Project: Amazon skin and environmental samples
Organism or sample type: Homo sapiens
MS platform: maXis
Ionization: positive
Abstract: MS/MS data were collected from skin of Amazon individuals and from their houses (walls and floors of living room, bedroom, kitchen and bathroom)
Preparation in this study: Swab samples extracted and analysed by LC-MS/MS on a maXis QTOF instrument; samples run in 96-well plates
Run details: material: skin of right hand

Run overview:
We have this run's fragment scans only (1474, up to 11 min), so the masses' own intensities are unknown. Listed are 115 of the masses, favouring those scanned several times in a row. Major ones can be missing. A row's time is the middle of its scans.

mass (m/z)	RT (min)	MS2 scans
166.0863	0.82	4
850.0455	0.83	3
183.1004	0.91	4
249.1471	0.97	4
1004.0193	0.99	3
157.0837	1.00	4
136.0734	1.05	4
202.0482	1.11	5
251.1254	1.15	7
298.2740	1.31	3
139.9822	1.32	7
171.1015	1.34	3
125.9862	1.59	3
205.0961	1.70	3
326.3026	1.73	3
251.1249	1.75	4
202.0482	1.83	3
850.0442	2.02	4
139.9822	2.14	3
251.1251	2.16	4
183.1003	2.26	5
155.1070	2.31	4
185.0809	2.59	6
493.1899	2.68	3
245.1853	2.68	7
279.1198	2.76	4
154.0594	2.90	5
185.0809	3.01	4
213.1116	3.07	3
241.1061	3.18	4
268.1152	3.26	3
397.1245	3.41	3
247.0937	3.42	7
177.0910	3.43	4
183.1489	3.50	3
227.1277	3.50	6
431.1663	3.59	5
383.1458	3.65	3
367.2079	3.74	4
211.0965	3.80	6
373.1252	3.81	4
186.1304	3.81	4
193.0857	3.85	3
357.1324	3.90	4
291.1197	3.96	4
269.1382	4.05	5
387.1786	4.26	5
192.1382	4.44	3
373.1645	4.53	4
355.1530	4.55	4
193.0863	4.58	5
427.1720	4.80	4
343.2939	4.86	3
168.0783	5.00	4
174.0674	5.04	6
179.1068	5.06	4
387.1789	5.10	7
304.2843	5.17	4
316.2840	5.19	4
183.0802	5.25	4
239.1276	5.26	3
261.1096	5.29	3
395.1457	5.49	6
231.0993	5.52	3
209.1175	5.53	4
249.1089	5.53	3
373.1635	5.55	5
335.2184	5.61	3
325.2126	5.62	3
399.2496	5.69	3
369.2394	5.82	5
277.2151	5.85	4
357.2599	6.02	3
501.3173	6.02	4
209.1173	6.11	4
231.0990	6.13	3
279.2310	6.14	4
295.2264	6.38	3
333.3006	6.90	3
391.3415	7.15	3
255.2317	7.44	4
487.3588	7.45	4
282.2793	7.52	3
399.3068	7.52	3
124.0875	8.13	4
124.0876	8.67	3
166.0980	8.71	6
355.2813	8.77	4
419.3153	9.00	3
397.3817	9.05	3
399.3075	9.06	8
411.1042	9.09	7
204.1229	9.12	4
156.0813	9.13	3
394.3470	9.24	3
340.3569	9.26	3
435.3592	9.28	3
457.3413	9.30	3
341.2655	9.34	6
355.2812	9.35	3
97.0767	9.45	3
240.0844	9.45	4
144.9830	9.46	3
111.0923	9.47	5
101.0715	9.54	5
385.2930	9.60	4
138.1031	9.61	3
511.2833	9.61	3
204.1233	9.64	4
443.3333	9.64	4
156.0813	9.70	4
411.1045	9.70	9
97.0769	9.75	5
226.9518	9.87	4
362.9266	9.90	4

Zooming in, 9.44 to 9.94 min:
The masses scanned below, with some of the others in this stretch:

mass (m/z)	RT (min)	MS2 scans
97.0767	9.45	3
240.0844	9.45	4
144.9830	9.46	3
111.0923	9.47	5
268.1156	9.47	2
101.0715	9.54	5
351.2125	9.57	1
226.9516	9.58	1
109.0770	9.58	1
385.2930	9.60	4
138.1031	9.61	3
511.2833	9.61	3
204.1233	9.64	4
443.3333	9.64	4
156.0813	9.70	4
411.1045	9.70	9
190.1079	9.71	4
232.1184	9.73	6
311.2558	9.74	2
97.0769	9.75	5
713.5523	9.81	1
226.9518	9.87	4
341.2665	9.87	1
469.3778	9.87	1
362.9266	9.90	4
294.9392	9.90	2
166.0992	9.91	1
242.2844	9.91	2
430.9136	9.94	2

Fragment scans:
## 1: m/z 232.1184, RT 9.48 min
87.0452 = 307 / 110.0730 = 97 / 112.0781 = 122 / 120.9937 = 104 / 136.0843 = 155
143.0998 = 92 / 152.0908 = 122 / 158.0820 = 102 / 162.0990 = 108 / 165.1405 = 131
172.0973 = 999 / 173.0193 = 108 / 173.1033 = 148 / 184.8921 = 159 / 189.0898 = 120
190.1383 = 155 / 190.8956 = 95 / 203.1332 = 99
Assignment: Ion C10H18NO5+, likely [M+H]+ of C10H17NO5; structure open.

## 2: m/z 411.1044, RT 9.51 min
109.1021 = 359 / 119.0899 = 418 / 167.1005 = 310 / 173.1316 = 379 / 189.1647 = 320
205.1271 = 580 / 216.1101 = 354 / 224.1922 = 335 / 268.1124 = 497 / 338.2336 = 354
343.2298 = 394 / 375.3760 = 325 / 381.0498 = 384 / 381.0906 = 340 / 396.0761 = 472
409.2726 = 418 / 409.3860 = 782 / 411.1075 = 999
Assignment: Tentative composition C20H20NaO8+. A better scan would help confirm this. Much of the strong signal is not assigned to this ion.

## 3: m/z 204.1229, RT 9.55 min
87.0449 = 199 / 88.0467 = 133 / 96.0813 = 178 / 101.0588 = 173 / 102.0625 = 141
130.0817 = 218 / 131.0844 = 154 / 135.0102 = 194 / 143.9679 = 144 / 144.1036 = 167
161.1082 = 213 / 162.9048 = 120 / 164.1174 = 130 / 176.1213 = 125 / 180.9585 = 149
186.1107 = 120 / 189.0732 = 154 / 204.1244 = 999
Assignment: Tentative composition C9H18NO4+.

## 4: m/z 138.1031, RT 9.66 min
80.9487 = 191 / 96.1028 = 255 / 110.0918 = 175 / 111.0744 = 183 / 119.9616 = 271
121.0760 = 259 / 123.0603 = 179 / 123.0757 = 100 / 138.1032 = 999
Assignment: Tentative composition C7H12N3+. A better scan would help confirm this.

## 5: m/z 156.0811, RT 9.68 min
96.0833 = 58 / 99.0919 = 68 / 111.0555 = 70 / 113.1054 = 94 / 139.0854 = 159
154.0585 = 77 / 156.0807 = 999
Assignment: Tentative composition C11H10N+. A better scan would help confirm this.

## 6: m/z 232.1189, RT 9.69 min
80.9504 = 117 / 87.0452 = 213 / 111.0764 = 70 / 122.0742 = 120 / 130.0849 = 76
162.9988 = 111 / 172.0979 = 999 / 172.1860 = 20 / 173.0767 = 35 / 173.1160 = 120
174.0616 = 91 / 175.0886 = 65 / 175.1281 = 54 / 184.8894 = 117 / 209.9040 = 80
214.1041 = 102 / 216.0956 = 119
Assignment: Tentative composition C10H18NO5+.

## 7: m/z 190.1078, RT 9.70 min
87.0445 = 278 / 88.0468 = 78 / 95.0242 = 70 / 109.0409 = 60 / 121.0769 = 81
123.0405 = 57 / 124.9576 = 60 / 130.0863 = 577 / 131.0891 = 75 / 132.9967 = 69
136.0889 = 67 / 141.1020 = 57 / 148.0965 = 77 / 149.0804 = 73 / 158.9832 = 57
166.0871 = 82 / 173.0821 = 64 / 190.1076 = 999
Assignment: Ion formula C8H16NO4+; adduct and structure open. Estimated probability 0.93.
Peaks: 190.1076 C8H16NO4+ precursor; 149.0804 C6H13O4+; 148.0965 C6H14NO3+; 130.0863 C6H12NO2+; 87.0445 C4H7O2+

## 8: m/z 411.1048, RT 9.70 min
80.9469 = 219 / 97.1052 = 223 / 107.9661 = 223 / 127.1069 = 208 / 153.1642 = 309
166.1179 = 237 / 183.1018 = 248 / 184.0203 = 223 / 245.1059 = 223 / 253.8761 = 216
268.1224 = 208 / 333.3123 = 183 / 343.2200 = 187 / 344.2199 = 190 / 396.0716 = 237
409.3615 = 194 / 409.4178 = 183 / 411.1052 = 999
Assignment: Tentative composition C20H20NaO8+. A better scan would help confirm this. Much of the strong signal is not assigned to this ion.

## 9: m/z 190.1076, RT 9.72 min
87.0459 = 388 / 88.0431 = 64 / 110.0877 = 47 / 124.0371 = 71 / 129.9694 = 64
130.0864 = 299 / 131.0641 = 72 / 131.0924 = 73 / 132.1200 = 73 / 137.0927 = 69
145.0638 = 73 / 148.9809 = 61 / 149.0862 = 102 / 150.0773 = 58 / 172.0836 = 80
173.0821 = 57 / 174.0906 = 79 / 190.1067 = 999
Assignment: Tentative composition C8H16NO4+.

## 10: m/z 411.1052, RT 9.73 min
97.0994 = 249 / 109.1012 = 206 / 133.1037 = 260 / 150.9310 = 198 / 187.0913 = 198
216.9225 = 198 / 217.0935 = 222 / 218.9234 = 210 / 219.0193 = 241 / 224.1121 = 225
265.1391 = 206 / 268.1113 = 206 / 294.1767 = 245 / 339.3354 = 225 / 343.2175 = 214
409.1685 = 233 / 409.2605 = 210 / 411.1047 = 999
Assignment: Tentative composition C20H20NaO8+. A better scan would help confirm this. Much of the strong signal is not assigned to this ion.

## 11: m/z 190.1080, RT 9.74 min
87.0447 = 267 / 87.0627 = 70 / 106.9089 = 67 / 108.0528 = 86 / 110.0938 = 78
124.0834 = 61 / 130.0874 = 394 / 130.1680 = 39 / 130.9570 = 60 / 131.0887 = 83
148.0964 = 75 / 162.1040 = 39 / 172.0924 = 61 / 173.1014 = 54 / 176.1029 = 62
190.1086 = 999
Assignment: Tentative composition C8H16NO4+.

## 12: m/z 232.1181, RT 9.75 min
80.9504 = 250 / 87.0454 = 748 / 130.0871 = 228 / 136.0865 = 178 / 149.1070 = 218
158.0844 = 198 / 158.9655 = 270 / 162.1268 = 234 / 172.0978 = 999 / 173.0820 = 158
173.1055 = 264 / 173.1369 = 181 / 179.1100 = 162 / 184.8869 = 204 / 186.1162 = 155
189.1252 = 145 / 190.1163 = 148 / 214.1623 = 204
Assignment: Ion C10H18NO5+, likely [M+H]+ of C10H17NO5; structure open.

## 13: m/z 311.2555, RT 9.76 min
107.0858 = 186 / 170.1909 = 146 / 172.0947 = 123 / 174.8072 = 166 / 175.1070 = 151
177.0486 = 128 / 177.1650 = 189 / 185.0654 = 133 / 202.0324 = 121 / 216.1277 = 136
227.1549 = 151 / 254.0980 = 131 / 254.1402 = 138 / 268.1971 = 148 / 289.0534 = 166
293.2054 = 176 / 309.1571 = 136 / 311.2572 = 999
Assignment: Low-mass fragments fit 107.0858 C8H11+.

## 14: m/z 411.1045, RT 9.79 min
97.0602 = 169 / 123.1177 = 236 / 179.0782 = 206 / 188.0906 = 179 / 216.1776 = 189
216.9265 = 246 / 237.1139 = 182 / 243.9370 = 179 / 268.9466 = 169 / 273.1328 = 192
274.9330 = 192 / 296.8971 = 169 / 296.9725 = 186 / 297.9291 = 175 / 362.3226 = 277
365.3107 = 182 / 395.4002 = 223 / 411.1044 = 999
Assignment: Tentative composition C20H20NaO8+. A better scan would help confirm this. Much of the strong signal is not assigned to this ion.

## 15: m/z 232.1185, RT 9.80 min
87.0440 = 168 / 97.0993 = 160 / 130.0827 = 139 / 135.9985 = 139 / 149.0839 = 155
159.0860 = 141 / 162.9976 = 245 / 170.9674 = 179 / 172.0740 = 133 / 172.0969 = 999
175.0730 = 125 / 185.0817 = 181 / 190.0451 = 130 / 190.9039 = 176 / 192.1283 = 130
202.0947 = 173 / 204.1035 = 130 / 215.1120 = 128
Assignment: Ion C10H18NO5+, likely [M+H]+ of C10H17NO5; structure open.

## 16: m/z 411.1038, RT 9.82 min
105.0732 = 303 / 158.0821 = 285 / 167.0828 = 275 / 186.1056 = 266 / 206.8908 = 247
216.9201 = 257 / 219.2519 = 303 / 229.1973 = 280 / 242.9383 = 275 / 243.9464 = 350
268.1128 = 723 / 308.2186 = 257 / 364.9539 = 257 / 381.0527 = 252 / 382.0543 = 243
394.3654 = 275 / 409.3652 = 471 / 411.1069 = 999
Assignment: Tentative composition C20H20NaO8+. A better scan would help confirm this. Much of the strong signal is not assigned to this ion.

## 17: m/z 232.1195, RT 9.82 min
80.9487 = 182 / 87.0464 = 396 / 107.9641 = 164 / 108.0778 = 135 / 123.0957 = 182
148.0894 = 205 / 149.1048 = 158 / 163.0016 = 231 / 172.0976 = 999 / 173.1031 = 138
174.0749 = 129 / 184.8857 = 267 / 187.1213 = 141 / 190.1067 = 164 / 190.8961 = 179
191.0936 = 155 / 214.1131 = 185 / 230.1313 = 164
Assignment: Tentative composition C10H18NO5+. A better scan would help confirm this.

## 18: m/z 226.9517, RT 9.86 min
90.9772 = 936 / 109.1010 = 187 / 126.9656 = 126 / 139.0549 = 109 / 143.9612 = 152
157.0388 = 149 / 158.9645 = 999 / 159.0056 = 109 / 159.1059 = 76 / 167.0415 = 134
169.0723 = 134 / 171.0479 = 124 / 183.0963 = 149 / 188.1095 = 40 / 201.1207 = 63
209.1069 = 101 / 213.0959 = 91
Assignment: Reads as salt cluster ion. A better scan would help confirm this. Estimated probability 0.95.

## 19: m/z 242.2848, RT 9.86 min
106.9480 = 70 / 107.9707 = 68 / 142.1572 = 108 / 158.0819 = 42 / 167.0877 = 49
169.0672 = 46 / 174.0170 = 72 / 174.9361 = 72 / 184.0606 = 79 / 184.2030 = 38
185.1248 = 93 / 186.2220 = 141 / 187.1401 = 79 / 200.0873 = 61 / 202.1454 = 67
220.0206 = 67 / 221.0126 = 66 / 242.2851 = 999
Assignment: Ion formula C16H36N+; adduct and structure open.

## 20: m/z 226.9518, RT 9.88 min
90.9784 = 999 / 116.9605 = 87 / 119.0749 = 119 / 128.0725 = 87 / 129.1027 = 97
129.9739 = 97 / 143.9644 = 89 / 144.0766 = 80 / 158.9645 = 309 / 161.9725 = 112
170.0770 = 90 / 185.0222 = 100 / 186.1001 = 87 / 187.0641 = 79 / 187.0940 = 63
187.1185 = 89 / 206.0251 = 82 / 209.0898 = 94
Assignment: Reads as salt cluster ion. A better scan would help confirm this. Estimated probability 0.95.

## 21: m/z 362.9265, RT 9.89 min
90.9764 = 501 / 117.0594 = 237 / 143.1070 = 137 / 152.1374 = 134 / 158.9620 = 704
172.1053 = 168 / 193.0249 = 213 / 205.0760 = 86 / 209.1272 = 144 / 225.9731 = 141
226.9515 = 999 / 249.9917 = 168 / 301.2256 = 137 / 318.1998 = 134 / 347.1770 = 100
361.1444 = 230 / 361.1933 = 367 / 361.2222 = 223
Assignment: Reads as salt cluster ion. A better scan would help confirm this. Estimated probability 0.75.

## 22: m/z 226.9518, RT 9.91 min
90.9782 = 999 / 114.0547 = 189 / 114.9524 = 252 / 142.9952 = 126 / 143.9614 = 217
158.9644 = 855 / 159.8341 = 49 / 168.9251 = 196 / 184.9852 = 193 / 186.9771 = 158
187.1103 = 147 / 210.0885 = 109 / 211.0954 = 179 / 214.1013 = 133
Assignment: Reads as salt cluster ion. A better scan would help confirm this. Estimated probability 0.95.

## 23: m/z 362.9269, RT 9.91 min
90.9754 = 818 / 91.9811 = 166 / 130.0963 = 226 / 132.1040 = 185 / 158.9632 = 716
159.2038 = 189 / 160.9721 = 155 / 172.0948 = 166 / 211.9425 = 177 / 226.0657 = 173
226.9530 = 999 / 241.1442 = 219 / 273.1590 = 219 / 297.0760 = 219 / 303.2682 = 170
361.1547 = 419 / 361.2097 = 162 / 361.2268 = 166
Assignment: Reads as salt cluster ion. A better scan would help confirm this. Estimated probability 0.78.

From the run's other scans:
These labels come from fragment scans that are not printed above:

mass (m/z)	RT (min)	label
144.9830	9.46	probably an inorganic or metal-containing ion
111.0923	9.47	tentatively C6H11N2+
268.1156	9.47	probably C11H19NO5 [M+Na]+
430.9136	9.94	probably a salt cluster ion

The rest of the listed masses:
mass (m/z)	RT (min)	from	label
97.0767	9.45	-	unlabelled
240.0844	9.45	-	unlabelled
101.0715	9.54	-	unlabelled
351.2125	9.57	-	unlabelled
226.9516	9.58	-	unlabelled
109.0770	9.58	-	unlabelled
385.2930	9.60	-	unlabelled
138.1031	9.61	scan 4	tentatively C7H12N3+
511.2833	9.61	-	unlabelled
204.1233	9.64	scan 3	tentatively C9H18NO4+
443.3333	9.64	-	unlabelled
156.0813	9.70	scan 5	tentatively C11H10N+
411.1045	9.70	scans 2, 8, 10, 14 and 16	tentatively C20H20NaO8+ (the spectrum may be mixed)
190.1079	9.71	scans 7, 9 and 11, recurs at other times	C8H16NO4+ (perhaps background, or a peak's tail)
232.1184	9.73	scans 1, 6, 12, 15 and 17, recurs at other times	probably C10H17NO5 [M+H]+ (perhaps background, or a peak's tail)
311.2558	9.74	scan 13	unlabelled
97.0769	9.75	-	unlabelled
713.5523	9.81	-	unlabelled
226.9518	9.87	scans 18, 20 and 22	probably a salt cluster ion
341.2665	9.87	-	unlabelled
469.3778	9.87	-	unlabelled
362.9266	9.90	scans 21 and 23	probably a salt cluster ion
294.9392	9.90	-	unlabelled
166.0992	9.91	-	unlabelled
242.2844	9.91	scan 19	probably C16H36N+